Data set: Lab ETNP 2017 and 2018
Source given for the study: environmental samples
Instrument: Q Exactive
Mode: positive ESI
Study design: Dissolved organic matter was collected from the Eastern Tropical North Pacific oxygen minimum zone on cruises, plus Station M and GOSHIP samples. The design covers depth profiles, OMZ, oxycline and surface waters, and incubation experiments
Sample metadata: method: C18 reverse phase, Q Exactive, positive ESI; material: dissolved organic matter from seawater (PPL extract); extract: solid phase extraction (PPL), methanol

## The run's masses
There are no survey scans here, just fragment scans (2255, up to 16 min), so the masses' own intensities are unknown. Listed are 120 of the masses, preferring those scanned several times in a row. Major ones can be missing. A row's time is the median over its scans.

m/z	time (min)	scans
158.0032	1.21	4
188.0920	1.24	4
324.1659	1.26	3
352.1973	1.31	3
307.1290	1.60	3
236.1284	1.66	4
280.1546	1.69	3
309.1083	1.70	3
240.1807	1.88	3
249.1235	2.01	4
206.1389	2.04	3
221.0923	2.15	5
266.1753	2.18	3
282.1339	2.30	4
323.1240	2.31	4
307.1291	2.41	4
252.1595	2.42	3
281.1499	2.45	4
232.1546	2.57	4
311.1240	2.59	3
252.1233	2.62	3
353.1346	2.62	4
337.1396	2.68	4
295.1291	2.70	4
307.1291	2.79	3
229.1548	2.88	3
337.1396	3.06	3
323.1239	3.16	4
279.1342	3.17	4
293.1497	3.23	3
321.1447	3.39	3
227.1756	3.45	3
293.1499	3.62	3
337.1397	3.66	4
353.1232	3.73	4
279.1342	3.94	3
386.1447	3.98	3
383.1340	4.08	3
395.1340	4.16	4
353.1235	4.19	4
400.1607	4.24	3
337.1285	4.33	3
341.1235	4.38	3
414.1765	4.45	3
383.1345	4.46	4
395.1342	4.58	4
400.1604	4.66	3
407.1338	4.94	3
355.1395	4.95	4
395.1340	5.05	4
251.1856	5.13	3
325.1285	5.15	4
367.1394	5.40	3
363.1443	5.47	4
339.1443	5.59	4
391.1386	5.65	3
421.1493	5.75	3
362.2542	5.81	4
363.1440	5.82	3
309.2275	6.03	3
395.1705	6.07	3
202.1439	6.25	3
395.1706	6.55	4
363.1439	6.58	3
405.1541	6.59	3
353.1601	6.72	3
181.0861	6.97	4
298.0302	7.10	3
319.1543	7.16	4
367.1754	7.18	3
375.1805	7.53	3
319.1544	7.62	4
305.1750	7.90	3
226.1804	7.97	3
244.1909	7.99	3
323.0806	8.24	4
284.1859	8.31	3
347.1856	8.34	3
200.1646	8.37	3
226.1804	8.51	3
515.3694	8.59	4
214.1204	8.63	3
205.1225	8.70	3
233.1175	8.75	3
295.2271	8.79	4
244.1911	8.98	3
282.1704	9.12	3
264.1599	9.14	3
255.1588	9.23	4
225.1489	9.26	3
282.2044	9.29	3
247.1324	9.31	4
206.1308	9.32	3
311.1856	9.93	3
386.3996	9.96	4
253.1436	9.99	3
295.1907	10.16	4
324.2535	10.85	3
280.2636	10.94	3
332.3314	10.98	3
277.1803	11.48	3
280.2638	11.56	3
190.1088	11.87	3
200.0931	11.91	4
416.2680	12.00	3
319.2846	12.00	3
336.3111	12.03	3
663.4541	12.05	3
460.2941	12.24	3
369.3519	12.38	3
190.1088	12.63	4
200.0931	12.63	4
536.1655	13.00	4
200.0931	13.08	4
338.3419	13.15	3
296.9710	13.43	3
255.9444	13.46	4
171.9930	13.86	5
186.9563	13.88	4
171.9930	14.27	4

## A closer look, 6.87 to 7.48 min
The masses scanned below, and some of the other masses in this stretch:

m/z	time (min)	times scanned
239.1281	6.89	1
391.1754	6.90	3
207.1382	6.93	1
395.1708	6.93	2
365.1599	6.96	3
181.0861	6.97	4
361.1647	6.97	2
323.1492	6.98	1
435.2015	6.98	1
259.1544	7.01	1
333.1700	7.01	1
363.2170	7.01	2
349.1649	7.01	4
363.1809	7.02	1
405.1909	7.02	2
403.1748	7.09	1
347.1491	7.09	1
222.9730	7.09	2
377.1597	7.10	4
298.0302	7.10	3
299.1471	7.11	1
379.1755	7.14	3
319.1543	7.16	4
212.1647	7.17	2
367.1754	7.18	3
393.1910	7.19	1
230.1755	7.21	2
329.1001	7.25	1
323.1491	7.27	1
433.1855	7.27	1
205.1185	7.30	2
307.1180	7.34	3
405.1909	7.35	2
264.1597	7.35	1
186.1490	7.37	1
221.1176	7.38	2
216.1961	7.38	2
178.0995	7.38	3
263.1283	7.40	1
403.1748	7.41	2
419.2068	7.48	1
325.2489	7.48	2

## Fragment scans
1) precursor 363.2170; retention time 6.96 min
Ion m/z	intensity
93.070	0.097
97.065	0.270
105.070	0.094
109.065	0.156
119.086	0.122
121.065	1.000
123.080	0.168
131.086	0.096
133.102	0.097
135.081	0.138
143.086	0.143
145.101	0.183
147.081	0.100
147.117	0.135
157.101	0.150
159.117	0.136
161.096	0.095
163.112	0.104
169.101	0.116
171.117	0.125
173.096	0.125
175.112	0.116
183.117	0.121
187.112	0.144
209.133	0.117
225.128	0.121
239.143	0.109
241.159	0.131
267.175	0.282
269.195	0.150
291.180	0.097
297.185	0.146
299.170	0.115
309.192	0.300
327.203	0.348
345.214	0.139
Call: Putatively Hydrocortisone (C21H30O5, [M+H]+): C1CC2C(C(O)CC3(C)C2CCC3(O)C(=O)CO)C2(C)CCC(=O)C=C12. Belongs to Steroids and steroid derivatives.
Fragment ions:
  93.070: C7H9+
  97.065: C6H9O+
  105.070: C8H9+
  109.065: C7H9O+
  119.086: C9H11+
  121.065: C8H9O+
  123.080: C8H11O+
  131.086: C10H11+
  135.081: C9H11O+
  143.086: C11H11+
  145.101: C11H13+
  147.081: C10H11O+
  147.117: C11H15+
  157.101: C12H13+
  159.117: C12H15+
  161.096: C11H13O+
  163.112: C11H15O+
  169.101: C13H13+ (loss of C8H18O5)
  171.117: C13H15+ (loss of C8H16O5)
  173.096: C12H13O+ (loss of C9H18O4)
  175.112: C12H15O+ (loss of C9H16O4)
  183.117: C14H15+ (loss of C7H16O5)
  187.112: C13H15O+ (loss of C8H16O4)
  241.159: C17H21O+ (loss of C4H10O4)
  267.175: C19H23O+
  297.185: C20H25O2+

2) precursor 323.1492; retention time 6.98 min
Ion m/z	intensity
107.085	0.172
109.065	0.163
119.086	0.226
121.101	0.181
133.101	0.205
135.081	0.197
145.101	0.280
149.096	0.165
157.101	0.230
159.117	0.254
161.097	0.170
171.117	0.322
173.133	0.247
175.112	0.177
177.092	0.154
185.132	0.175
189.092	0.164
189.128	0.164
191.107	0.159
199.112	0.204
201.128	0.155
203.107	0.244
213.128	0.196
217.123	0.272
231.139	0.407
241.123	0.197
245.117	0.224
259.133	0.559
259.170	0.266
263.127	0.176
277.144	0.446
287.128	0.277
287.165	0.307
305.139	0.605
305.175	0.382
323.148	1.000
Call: Likely formula C17H22O6 ([M+H]+, ion C17H23O6+). (p = 0.89).
Fragment ions:
  107.085: C8H11+
  109.065: C7H9O+
  119.086: C9H11+
  121.101: C9H13+
  133.101: C10H13+ (loss of C7H10O6)
  135.081: C9H11O+ (loss of C8H12O5)
  145.101: C11H13+ (loss of C6H10O6)
  149.096: C10H13O+ (loss of C7H10O5)
  157.101: C12H13+ (loss of C5H10O6)
  159.117: C12H15+ (loss of C5H8O6)
  161.097: C11H13O+ (loss of C6H10O5)
  171.117: C13H15+ (loss of C4H8O6)
  173.133: C13H17+ (loss of C4H6O6)
  175.112: C12H15O+ (loss of C5H8O5)
  177.092: C11H13O2+ (loss of C6H10O4)
  185.132: C14H17+ (loss of C3H6O6)
  189.092: C12H13O2+ (loss of C5H10O4)
  189.128: C13H17O+ (loss of C4H6O5)
  191.107: C12H15O2+ (loss of C5H8O4)
  199.112: C14H15O+ (loss of C3H8O5)
  201.128: C14H17O+ (loss of C3H6O5)
  203.107: C13H15O2+ (loss of C4H8O4)
  213.128: C15H17O+ (loss of C2H6O5)
  217.123: C14H17O2+ (loss of C3H6O4)
  231.139: C15H19O2+ (loss of C2H4O4)
  241.123: C16H17O2+
  245.117: C15H17O3+ (loss of C2H6O3)
  259.133: C16H19O3+ (loss of CH2O2 + H2O)
  277.144: C16H21O4+ (loss of CH2O2)
  287.128: C17H19O4+ (loss of 2 H2O)
  305.139: C17H21O5+ (loss of H2O)
  323.148: precursor

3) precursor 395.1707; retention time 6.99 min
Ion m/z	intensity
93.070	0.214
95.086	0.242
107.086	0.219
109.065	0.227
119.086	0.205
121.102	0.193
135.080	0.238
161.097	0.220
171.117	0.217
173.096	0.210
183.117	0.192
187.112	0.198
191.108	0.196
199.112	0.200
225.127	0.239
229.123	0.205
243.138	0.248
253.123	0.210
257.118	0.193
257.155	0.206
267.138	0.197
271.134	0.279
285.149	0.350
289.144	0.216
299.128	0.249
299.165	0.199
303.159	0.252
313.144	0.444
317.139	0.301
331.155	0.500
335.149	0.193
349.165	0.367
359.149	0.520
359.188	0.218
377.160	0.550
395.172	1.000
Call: Likely formula C20H26O8 ([M+H]+, ion C20H27O8+). (p = 0.87).
Fragment ions:
  93.070: C7H9+
  95.086: C7H11+
  107.086: C8H11+
  109.065: C7H9O+
  119.086: C9H11+
  121.102: C9H13+
  135.080: C9H11O+
  161.097: C11H13O+
  171.117: C13H15+
  173.096: C12H13O+
  183.117: C14H15+
  187.112: C13H15O+
  191.108: C12H15O2+
  199.112: C14H15O+ (loss of C6H12O7)
  225.127: C16H17O+ (loss of C4H10O7)
  229.123: C15H17O2+ (loss of C5H10O6)
  243.138: C16H19O2+ (loss of C4H8O6)
  253.123: C17H17O2+
  257.118: C16H17O3+ (loss of C4H10O5)
  257.155: C17H21O2+ (loss of C3H6O6)
  267.138: C18H19O2+
  271.134: C17H19O3+ (loss of C3H8O5)
  285.149: C18H21O3+ (loss of C2H6O5)
  289.144: C17H21O4+ (loss of C3H6O4)
  299.128: C18H19O4+
  299.165: C19H23O3+ (loss of CH4O5)
  303.159: C18H23O4+ (loss of C2H4O4)
  313.144: C19H21O4+
  317.139: C18H21O5+ (loss of C2H6O3)
  331.155: C19H23O5+ (loss of CH2O2 + H2O)
  335.149: C18H23O6+ (loss of C2H4O2)
  349.165: C19H25O6+ (loss of CH2O2)
  359.149: C20H23O6+ (loss of 2 H2O)
  377.160: C20H25O7+ (loss of H2O)
  395.172: precursor

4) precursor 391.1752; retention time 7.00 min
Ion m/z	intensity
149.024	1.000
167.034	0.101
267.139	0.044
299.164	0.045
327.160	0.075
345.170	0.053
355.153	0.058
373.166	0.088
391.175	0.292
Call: Likely formula C21H26O7 ([M+H]+, ion C21H27O7+). (p = 0.82).
Fragment ions:
  149.024: C8H5O3+
  167.034: C8H7O4+
  267.139: C18H19O2+ (loss of C3H8O5)
  299.164: C19H23O3+ (loss of C2H4O4)
  327.160: C20H23O4+ (loss of CH2O2 + H2O)
  345.170: C20H25O5+ (loss of CH2O2)
  373.166: C21H25O6+ (loss of H2O)
  391.175: precursor

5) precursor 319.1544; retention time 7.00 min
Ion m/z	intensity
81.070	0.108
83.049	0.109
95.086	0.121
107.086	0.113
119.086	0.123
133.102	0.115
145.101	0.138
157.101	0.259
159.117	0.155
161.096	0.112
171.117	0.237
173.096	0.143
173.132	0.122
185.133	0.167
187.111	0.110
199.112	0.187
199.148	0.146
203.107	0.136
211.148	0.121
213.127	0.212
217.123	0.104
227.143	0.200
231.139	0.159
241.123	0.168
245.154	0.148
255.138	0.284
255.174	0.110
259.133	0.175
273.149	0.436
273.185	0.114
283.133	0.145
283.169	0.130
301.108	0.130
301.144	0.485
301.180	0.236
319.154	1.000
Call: Ion formula C18H23O5+; adduct and structure open. (p = 1.00).
Fragment ions:
  81.070: C6H9+
  83.049: C5H7O+
  95.086: C7H11+
  107.086: C8H11+
  119.086: C9H11+
  133.102: C10H13+ (loss of C8H10O5)
  145.101: C11H13+ (loss of C7H10O5)
  157.101: C12H13+ (loss of C6H10O5)
  159.117: C12H15+ (loss of C6H8O5)
  161.096: C11H13O+ (loss of C7H10O4)
  171.117: C13H15+ (loss of C5H8O5)
  173.096: C12H13O+ (loss of C6H10O4)
  173.132: C13H17+ (loss of C5H6O5)
  185.133: C14H17+ (loss of C4H6O5)
  187.111: C13H15O+ (loss of C5H8O4)
  199.112: C14H15O+ (loss of C4H8O4)
  199.148: C15H19+ (loss of C3H4O5)
  203.107: C13H15O2+ (loss of C5H8O3)
  211.148: C16H19+ (loss of C2H4O5)
  213.127: C15H17O+ (loss of C3H6O4)
  217.123: C14H17O2+ (loss of C4H6O3)
  227.143: C16H19O+ (loss of C2H4O4)
  231.139: C15H19O2+ (loss of C3H4O3)
  241.123: C16H17O2+ (loss of C2H6O3)
  245.154: C16H21O2+ (loss of C2H2O3)
  255.138: C17H19O2+ (loss of CH2O2 + H2O)
  259.133: C16H19O3+ (loss of C2H4O2)
  273.149: C17H21O3+ (loss of CH2O2)
  283.133: C18H19O3+ (loss of 2 H2O)
  301.144: C18H21O4+ (loss of H2O)
  319.154: precursor

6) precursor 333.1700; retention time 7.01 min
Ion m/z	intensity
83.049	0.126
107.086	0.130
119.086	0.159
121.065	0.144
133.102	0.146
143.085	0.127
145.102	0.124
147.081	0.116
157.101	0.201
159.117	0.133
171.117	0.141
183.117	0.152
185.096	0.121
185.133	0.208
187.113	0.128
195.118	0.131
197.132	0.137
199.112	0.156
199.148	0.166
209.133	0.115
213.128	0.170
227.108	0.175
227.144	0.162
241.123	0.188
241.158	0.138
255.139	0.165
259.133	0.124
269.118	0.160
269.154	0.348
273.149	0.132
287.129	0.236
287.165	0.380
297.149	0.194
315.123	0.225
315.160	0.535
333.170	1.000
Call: Ion formula C19H25O5+; adduct and structure open. (p = 1.00).
Fragment ions:
  83.049: C5H7O+
  107.086: C8H11+
  119.086: C9H11+
  121.065: C8H9O+
  133.102: C10H13+
  143.085: C11H11+ (loss of C8H14O5)
  145.102: C11H13+ (loss of C8H12O5)
  147.081: C10H11O+ (loss of C9H14O4)
  157.101: C12H13+ (loss of C7H12O5)
  159.117: C12H15+ (loss of C7H10O5)
  171.117: C13H15+ (loss of C6H10O5)
  183.117: C14H15+ (loss of C5H10O5)
  185.096: C13H13O+ (loss of C6H12O4)
  185.133: C14H17+ (loss of C5H8O5)
  187.113: C13H15O+ (loss of C6H10O4)
  195.118: C15H15+ (loss of C4H10O5)
  197.132: C15H17+ (loss of C4H8O5)
  199.112: C14H15O+ (loss of C5H10O4)
  199.148: C15H19+ (loss of C4H6O5)
  209.133: C16H17+ (loss of C3H8O5)
  213.128: C15H17O+ (loss of C4H8O4)
  227.108: C15H15O2+ (loss of C4H10O3)
  227.144: C16H19O+ (loss of C3H6O4)
  241.123: C16H17O2+ (loss of C3H8O3)
  241.158: C17H21O+ (loss of C2H4O4)
  255.139: C17H19O2+ (loss of C2H6O3)
  259.133: C16H19O3+ (loss of C3H6O2)
  269.118: C17H17O3+
  269.154: C18H21O2+ (loss of CH2O2 + H2O)
  273.149: C17H21O3+ (loss of C2H4O2)
  287.129: C17H19O4+ (loss of C2H6O)
  287.165: C18H23O3+ (loss of CH2O2)
  297.149: C19H21O3+ (loss of 2 H2O)
  315.160: C19H23O4+ (loss of H2O)
  333.170: precursor

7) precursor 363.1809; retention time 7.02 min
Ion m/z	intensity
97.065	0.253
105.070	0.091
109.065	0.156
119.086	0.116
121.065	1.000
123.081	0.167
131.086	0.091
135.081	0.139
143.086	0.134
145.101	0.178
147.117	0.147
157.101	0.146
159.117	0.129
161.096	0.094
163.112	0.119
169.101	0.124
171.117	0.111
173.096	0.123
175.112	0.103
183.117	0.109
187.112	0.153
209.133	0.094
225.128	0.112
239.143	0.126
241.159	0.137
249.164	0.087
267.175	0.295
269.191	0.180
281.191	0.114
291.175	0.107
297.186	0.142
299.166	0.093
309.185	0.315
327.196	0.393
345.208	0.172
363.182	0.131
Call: Likely formula C20H26O6 ([M+H]+, ion C20H27O6+). (p = 0.94).
Fragment ions:
  97.065: C6H9O+
  105.070: C8H9+
  109.065: C7H9O+
  119.086: C9H11+
  121.065: C8H9O+
  123.081: C8H11O+
  131.086: C10H11+
  135.081: C9H11O+
  143.086: C11H11+
  145.101: C11H13+
  147.117: C11H15+
  157.101: C12H13+
  159.117: C12H15+
  161.096: C11H13O+
  163.112: C11H15O+
  169.101: C13H13+ (loss of C7H14O6)
  171.117: C13H15+ (loss of C7H12O6)
  173.096: C12H13O+ (loss of C8H14O5)
  175.112: C12H15O+ (loss of C8H12O5)
  183.117: C14H15+ (loss of C6H12O6)
  187.112: C13H15O+ (loss of C7H12O5)
  209.133: C16H17+ (loss of C4H10O6)
  225.128: C16H17O+ (loss of C4H10O5)
  239.143: C17H19O+ (loss of C3H8O5)
  241.159: C17H21O+ (loss of C3H6O5)
  249.164: C19H21+
  267.175: C19H23O+ (loss of CH4O5)
  299.166: C19H23O3+ (loss of CH2O2 + H2O)
  363.182: precursor

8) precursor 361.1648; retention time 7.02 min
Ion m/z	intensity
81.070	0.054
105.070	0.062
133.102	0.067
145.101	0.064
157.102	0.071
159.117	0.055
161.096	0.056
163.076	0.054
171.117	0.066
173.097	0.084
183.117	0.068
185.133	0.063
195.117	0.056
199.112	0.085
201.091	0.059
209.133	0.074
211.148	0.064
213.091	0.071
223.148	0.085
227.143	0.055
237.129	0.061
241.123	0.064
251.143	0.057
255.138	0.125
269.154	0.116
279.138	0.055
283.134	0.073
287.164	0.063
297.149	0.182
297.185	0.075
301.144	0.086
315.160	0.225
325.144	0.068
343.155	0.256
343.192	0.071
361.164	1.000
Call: Ion formula C20H25O6+; adduct and structure open. (p = 1.00).
Fragment ions:
  81.070: C6H9+
  105.070: C8H9+
  133.102: C10H13+
  145.101: C11H13+
  157.102: C12H13+
  159.117: C12H15+
  161.096: C11H13O+
  163.076: C10H11O2+ (loss of C10H14O4)
  171.117: C13H15+ (loss of C7H10O6)
  173.097: C12H13O+ (loss of C8H12O5)
  183.117: C14H15+ (loss of C6H10O6)
  185.133: C14H17+ (loss of C6H8O6)
  195.117: C15H15+ (loss of C5H10O6)
  199.112: C14H15O+ (loss of C6H10O5)
  201.091: C13H13O2+ (loss of C7H12O4)
  209.133: C16H17+ (loss of C4H8O6)
  211.148: C16H19+ (loss of C4H6O6)
  213.091: C14H13O2+ (loss of C6H12O4)
  223.148: C17H19+ (loss of C3H6O6)
  227.143: C16H19O+ (loss of C4H6O5)
  241.123: C16H17O2+ (loss of C4H8O4)
  251.143: C18H19O+ (loss of C2H6O5)
  255.138: C17H19O2+ (loss of C3H6O4)
  269.154: C18H21O2+ (loss of C2H4O4)
  279.138: C19H19O2+
  283.134: C18H19O3+ (loss of C2H6O3)
  287.164: C18H23O3+ (loss of C2H2O3)
  297.149: C19H21O3+ (loss of CH2O2 + H2O)
  301.144: C18H21O4+ (loss of C2H4O2)
  315.160: C19H23O4+ (loss of CH2O2)
  325.144: C20H21O4+ (loss of 2 H2O)
  343.155: C20H23O5+ (loss of H2O)
  361.164: precursor

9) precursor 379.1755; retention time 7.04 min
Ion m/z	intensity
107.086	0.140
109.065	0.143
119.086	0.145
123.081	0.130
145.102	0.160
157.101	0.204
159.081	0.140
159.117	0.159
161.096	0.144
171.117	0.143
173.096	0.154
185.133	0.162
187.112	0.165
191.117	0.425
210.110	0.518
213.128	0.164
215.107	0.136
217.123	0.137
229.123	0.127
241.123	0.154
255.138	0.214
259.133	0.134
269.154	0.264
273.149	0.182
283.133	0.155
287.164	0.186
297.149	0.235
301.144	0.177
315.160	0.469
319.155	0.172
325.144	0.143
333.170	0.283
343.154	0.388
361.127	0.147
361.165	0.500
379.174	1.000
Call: Likely formula C20H26O7 ([M+H]+, ion C20H27O7+). (p = 0.92).
Fragment ions:
  107.086: C8H11+
  109.065: C7H9O+
  119.086: C9H11+
  123.081: C8H11O+
  145.102: C11H13+
  157.101: C12H13+
  159.081: C11H11O+
  159.117: C12H15+
  161.096: C11H13O+
  171.117: C13H15+
  173.096: C12H13O+
  185.133: C14H17+ (loss of C6H10O7)
  187.112: C13H15O+ (loss of C7H12O6)
  213.128: C15H17O+ (loss of C5H10O6)
  215.107: C14H15O2+ (loss of C6H12O5)
  217.123: C14H17O2+ (loss of C6H10O5)
  229.123: C15H17O2+ (loss of C5H10O5)
  241.123: C16H17O2+ (loss of C4H10O5)
  255.138: C17H19O2+ (loss of C3H8O5)
  259.133: C16H19O3+ (loss of C4H8O4)
  269.154: C18H21O2+ (loss of C2H6O5)
  273.149: C17H21O3+ (loss of C3H6O4)
  283.133: C18H19O3+
  287.164: C18H23O3+ (loss of C2H4O4)
  297.149: C19H21O3+
  301.144: C18H21O4+ (loss of C2H6O3)
  315.160: C19H23O4+ (loss of CH2O2 + H2O)
  319.155: C18H23O5+ (loss of C2H4O2)
  325.144: C20H21O4+ (loss of 3 H2O)
  333.170: C19H25O5+ (loss of CH2O2)
  343.154: C20H23O5+ (loss of 2 H2O)
  361.165: C20H25O6+ (loss of H2O)
  379.174: precursor

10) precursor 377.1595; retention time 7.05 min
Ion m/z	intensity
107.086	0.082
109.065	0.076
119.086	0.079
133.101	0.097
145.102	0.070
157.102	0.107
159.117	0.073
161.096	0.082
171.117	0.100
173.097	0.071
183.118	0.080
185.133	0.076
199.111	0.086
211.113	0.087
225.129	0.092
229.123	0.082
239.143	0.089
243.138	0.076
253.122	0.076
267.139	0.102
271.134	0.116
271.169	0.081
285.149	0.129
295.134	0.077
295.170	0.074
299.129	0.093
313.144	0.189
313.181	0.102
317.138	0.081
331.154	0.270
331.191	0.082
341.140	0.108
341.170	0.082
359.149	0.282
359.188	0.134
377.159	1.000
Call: Ion formula C20H25O7+; adduct and structure open. (p = 1.00).
Fragment ions:
  107.086: C8H11+
  109.065: C7H9O+
  119.086: C9H11+
  133.101: C10H13+
  145.102: C11H13+
  157.102: C12H13+
  159.117: C12H15+
  161.096: C11H13O+
  171.117: C13H15+
  173.097: C12H13O+
  183.118: C14H15+ (loss of C6H10O7)
  185.133: C14H17+ (loss of C6H8O7)
  199.111: C14H15O+ (loss of C6H10O6)
  211.113: C15H15O+ (loss of C5H10O6)
  225.129: C16H17O+ (loss of C4H8O6)
  229.123: C15H17O2+ (loss of C5H8O5)
  239.143: C17H19O+ (loss of C3H6O6)
  243.138: C16H19O2+ (loss of C4H6O5)
  253.122: C17H17O2+ (loss of C3H8O5)
  267.139: C18H19O2+ (loss of C2H6O5)
  271.134: C17H19O3+ (loss of C3H6O4)
  271.169: C18H23O2+ (loss of C2H2O5)
  285.149: C18H21O3+ (loss of C2H4O4)
  295.134: C19H19O3+
  299.129: C18H19O4+ (loss of C2H6O3)
  313.144: C19H21O4+ (loss of CH2O2 + H2O)
  317.138: C18H21O5+ (loss of C2H4O2)
  331.154: C19H23O5+ (loss of CH2O2)
  359.149: C20H23O6+ (loss of H2O)
  377.159: precursor

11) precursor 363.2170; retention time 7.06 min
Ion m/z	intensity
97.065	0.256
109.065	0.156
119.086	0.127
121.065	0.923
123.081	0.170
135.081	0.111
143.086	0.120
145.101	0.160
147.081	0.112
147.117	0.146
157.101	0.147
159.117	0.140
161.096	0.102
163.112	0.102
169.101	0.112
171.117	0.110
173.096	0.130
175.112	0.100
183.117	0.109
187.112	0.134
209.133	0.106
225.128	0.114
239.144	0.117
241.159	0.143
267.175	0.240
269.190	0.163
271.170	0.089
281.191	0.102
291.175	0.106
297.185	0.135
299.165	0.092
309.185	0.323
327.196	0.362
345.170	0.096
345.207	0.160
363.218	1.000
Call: [M+H]+ of Hydrocortisone (C21H30O5); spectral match. CC12CCC(=O)C=C1CCC1C2C(O)CC2(C)C1CCC2(O)C(=O)CO Isomers are not excluded. Belongs to Lipids and lipid-like molecules / Steroids and steroid derivatives.
Fragment ions:
  97.065: C6H9O+
  109.065: C7H9O+
  119.086: C9H11+
  121.065: C8H9O+
  123.081: C8H11O+
  135.081: C9H11O+
  143.086: C11H11+
  145.101: C11H13+
  147.081: C10H11O+
  147.117: C11H15+
  157.101: C12H13+
  159.117: C12H15+
  161.096: C11H13O+
  163.112: C11H15O+
  169.101: C13H13+ (loss of C8H18O5)
  171.117: C13H15+ (loss of C8H16O5)
  173.096: C12H13O+ (loss of C9H18O4)
  175.112: C12H15O+ (loss of C9H16O4)
  183.117: C14H15+ (loss of C7H16O5)
  187.112: C13H15O+ (loss of C8H16O4)
  241.159: C17H21O+ (loss of C4H10O4)
  267.175: C19H23O+
  269.190: C19H25O+ (loss of C2H6O4)
  281.191: C20H25O+
  291.175: C21H23O+
  297.185: C20H25O2+
  309.185: C21H25O2+ (loss of 3 H2O)
  327.196: C21H27O3+ (loss of 2 H2O)
  345.207: C21H29O4+ (loss of H2O)
  363.218: precursor

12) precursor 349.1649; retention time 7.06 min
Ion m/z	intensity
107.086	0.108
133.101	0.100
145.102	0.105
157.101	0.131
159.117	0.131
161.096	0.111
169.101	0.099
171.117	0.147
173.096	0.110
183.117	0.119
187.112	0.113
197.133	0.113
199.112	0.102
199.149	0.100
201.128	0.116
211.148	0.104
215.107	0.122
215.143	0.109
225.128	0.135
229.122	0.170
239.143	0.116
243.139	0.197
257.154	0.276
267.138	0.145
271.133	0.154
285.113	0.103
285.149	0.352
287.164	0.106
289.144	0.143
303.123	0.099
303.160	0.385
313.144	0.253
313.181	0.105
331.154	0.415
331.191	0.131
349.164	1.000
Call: Ion formula C19H25O6+; adduct and structure open. (p = 1.00).
Fragment ions:
  107.086: C8H11+
  133.101: C10H13+
  145.102: C11H13+
  157.101: C12H13+ (loss of C7H12O6)
  159.117: C12H15+ (loss of C7H10O6)
  161.096: C11H13O+ (loss of C8H12O5)
  169.101: C13H13+ (loss of C6H12O6)
  171.117: C13H15+ (loss of C6H10O6)
  173.096: C12H13O+ (loss of C7H12O5)
  183.117: C14H15+ (loss of C5H10O6)
  187.112: C13H15O+ (loss of C6H10O5)
  197.133: C15H17+ (loss of C4H8O6)
  199.112: C14H15O+ (loss of C5H10O5)
  199.149: C15H19+ (loss of C4H6O6)
  201.128: C14H17O+ (loss of C5H8O5)
  211.148: C16H19+ (loss of C3H6O6)
  215.107: C14H15O2+ (loss of C5H10O4)
  215.143: C15H19O+ (loss of C4H6O5)
  225.128: C16H17O+ (loss of C3H8O5)
  229.122: C15H17O2+ (loss of C4H8O4)
  239.143: C17H19O+ (loss of C2H6O5)
  243.139: C16H19O2+ (loss of C3H6O4)
  257.154: C17H21O2+ (loss of C2H4O4)
  267.138: C18H19O2+
  271.133: C17H19O3+ (loss of C2H6O3)
  285.113: C17H17O4+
  285.149: C18H21O3+ (loss of CH2O2 + H2O)
  287.164: C18H23O3+ (loss of CH2O3)
  289.144: C17H21O4+ (loss of C2H4O2)
  303.123: C17H19O5+ (loss of C2H6O)
  303.160: C18H23O4+ (loss of CH2O2)
  313.144: C19H21O4+ (loss of 2 H2O)
  331.154: C19H23O5+ (loss of H2O)
  349.164: precursor

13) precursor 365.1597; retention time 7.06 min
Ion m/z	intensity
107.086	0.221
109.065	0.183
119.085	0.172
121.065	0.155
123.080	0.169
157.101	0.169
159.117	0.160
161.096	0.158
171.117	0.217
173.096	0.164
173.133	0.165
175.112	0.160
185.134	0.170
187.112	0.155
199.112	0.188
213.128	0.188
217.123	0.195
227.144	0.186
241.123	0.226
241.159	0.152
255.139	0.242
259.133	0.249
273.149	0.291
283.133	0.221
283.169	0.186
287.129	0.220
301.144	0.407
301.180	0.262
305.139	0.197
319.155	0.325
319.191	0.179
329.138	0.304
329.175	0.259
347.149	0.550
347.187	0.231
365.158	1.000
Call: Likely formula C19H24O7 ([M+H]+, ion C19H25O7+). (p = 0.88).
Fragment ions:
  107.086: C8H11+
  109.065: C7H9O+
  119.085: C9H11+
  121.065: C8H9O+
  123.080: C8H11O+
  157.101: C12H13+
  159.117: C12H15+
  161.096: C11H13O+
  171.117: C13H15+ (loss of C6H10O7)
  173.096: C12H13O+ (loss of C7H12O6)
  173.133: C13H17+ (loss of C6H8O7)
  175.112: C12H15O+ (loss of C7H10O6)
  185.134: C14H17+ (loss of C5H8O7)
  187.112: C13H15O+ (loss of C6H10O6)
  199.112: C14H15O+ (loss of C5H10O6)
  213.128: C15H17O+ (loss of C4H8O6)
  217.123: C14H17O2+ (loss of C5H8O5)
  227.144: C16H19O+ (loss of C3H6O6)
  241.123: C16H17O2+ (loss of C3H8O5)
  241.159: C17H21O+ (loss of C2H4O6)
  255.139: C17H19O2+ (loss of C2H6O5)
  259.133: C16H19O3+ (loss of C3H6O4)
  273.149: C17H21O3+ (loss of C2H4O4)
  283.133: C18H19O3+
  287.129: C17H19O4+ (loss of C2H6O3)
  301.144: C18H21O4+ (loss of CH2O2 + H2O)
  305.139: C17H21O5+ (loss of C2H4O2)
  319.155: C18H23O5+ (loss of CH2O2)
  329.138: C19H21O5+ (loss of 2 H2O)
  347.149: C19H23O6+ (loss of H2O)
  365.158: precursor

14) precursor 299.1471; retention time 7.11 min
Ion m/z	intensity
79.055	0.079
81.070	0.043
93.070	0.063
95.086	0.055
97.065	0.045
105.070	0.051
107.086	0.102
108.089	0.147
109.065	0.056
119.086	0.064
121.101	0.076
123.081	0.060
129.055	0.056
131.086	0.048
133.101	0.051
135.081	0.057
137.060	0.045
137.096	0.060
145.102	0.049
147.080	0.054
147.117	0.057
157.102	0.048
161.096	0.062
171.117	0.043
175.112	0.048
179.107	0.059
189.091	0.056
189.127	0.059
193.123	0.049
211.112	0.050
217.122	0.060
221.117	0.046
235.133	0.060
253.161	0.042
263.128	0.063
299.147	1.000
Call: Low-mass fragments fit 171.117 C13H15+, 157.102 C12H13+, 147.117 C11H15+, 147.080 C10H11O+, 145.102 C11H13+, 137.096 C9H13O+, 137.060 C8H9O2+, 135.081 C9H11O+, 133.101 C10H13+, 131.086 C10H11+, 129.055 C6H9O3+, 123.081 C8H11O+, 121.101 C9H13+, 119.086 C9H11+, 109.065 C7H9O+, 107.086 C8H11+, 105.070 C8H9+, 97.065 C6H9O+, 95.086 C7H11+, 93.070 C7H9+, 81.070 C6H9+, 79.055 C6H7+.

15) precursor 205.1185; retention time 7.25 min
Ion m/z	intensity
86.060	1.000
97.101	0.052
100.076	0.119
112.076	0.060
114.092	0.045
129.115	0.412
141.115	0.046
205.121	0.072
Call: Likely formula C8H16N2O4 ([M+H]+, ion C8H17N2O4+). (p = 0.93).
Possible structures for C8H16N2O4 [M+H]+ (probability):
  (8-amino-8-oxooctyl) nitrate, NC(=O)CCCCCCCO[N+](=O)[O-]: 0.18
  not listed: 0.82
Fragment ions:
  86.060: C4H8NO+ (loss of C4H9NO3)
  97.101: C7H13+ (loss of CH4N2O4)
  100.076: C5H10NO+ (loss of C3H7NO3)
  112.076: C6H10NO+ (loss of C2H7NO3)
  114.092: C6H12NO+ (loss of C2H5NO3)

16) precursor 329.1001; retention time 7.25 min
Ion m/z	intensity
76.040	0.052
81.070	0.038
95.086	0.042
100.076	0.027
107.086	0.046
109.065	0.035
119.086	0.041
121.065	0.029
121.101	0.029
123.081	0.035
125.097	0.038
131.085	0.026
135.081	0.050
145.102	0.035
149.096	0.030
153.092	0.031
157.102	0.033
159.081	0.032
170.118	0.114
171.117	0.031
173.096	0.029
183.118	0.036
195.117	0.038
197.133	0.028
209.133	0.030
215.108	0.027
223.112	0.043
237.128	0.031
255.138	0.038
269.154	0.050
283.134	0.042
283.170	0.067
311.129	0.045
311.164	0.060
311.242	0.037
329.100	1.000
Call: Low-mass fragments fit 171.117 C13H15+, 170.118 C9H16NO2+, 157.102 C12H13+, 153.092 C9H13O2+, 149.096 C10H13O+, 145.102 C11H13+, 135.081 C9H11O+, 131.085 C10H11+, 125.097 C8H13O+, 123.081 C8H11O+, 121.101 C9H13+, 121.065 C8H9O+, 119.086 C9H11+, 109.065 C7H9O+, 107.086 C8H11+, 100.076 C5H10NO+, 95.086 C7H11+, 81.070 C6H9+, 76.040 C2H6NO2+.

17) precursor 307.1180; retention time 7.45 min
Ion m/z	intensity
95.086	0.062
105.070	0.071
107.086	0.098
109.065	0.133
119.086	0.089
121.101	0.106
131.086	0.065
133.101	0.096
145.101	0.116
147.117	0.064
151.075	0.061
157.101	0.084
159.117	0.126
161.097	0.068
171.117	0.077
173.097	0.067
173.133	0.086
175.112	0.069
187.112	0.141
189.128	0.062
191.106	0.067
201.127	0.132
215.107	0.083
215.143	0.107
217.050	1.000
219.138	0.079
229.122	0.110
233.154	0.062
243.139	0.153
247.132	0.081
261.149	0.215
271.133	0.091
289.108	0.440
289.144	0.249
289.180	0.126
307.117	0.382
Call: Ion formula C16H19O6+; adduct and structure open. (p = 0.99).
Fragment ions:
  95.086: C7H11+
  105.070: C8H9+
  107.086: C8H11+
  109.065: C7H9O+ (loss of C9H10O5)
  119.086: C9H11+ (loss of C7H8O6)
  121.101: C9H13+ (loss of C7H6O6)
  131.086: C10H11+ (loss of C6H8O6)
  133.101: C10H13+ (loss of C6H6O6)
  145.101: C11H13+ (loss of C5H6O6)
  147.117: C11H15+ (loss of C5H4O6)
  151.075: C9H11O2+ (loss of C7H8O4)
  157.101: C12H13+ (loss of C4H6O6)
  159.117: C12H15+ (loss of C4H4O6)
  161.097: C11H13O+ (loss of C5H6O5)
  171.117: C13H15+ (loss of C3H4O6)
  173.097: C12H13O+ (loss of C4H6O5)
  173.133: C13H17+ (loss of C3H2O6)
  175.112: C12H15O+ (loss of C4H4O5)
  187.112: C13H15O+ (loss of C3H4O5)
  189.128: C13H17O+ (loss of C3H2O5)
  191.106: C12H15O2+ (loss of C4H4O4)
  201.127: C14H17O+ (loss of C2H2O5)
  215.107: C14H15O2+ (loss of C2H4O4)
  217.050: C12H9O4+ (loss of C4H10O2)
  219.138: C14H19O2+ (loss of C2O4)
  229.122: C15H17O2+ (loss of CH2O4)
  289.108: C16H17O5+ (loss of H2O)
  307.117: precursor

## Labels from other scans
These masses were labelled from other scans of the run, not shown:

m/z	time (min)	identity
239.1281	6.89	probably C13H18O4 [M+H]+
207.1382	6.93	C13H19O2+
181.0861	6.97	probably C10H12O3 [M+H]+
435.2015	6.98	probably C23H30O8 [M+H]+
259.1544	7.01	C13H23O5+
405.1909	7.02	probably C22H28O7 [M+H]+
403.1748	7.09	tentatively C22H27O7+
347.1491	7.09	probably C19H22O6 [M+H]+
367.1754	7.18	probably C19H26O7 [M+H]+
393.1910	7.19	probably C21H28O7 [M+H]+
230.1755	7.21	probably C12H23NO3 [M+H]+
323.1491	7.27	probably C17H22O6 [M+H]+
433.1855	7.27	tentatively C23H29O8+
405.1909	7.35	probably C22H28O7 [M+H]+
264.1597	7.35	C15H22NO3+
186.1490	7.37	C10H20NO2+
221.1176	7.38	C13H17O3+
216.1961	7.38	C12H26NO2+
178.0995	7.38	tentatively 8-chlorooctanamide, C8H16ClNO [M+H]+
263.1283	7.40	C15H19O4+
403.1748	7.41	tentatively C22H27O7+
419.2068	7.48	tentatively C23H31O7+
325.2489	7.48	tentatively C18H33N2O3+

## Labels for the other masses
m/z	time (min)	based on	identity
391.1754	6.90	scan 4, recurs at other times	probably C21H26O7 [M+H]+ (perhaps background, or a peak's tail)
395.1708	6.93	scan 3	probably C20H26O8 [M+H]+
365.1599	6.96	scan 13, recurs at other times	probably C19H24O7 [M+H]+ (perhaps background, or a peak's tail)
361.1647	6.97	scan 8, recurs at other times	C20H25O6+ (perhaps background, or a peak's tail)
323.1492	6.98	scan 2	probably C17H22O6 [M+H]+
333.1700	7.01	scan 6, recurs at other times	C19H25O5+ (perhaps background, or a peak's tail)
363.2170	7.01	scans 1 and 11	putatively Hydrocortisone, C21H30O5 [M+H]+
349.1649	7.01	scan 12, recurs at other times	C19H25O6+ (perhaps background, or a peak's tail)
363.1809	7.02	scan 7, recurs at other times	probably C20H26O6 [M+H]+ (perhaps background, or a peak's tail)
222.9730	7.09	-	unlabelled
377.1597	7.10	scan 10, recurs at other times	C20H25O7+ (perhaps background, or a peak's tail)
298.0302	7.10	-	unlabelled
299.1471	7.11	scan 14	unlabelled
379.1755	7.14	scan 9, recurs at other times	probably C20H26O7 [M+H]+ (perhaps background, or a peak's tail)
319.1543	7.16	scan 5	C18H23O5+
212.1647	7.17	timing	probably [M+H-H2O]+ of the molecule that gives 230.1755 (C12H23NO3)
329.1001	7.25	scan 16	unlabelled
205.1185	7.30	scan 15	probably C8H16N2O4 [M+H]+
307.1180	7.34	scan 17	C16H19O6+

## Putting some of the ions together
- At 7.21 min, 2 masses probably come from one molecule, C12H23NO3: 230.1755 [M+H]+ and 212.1647 [M+H-H2O]+.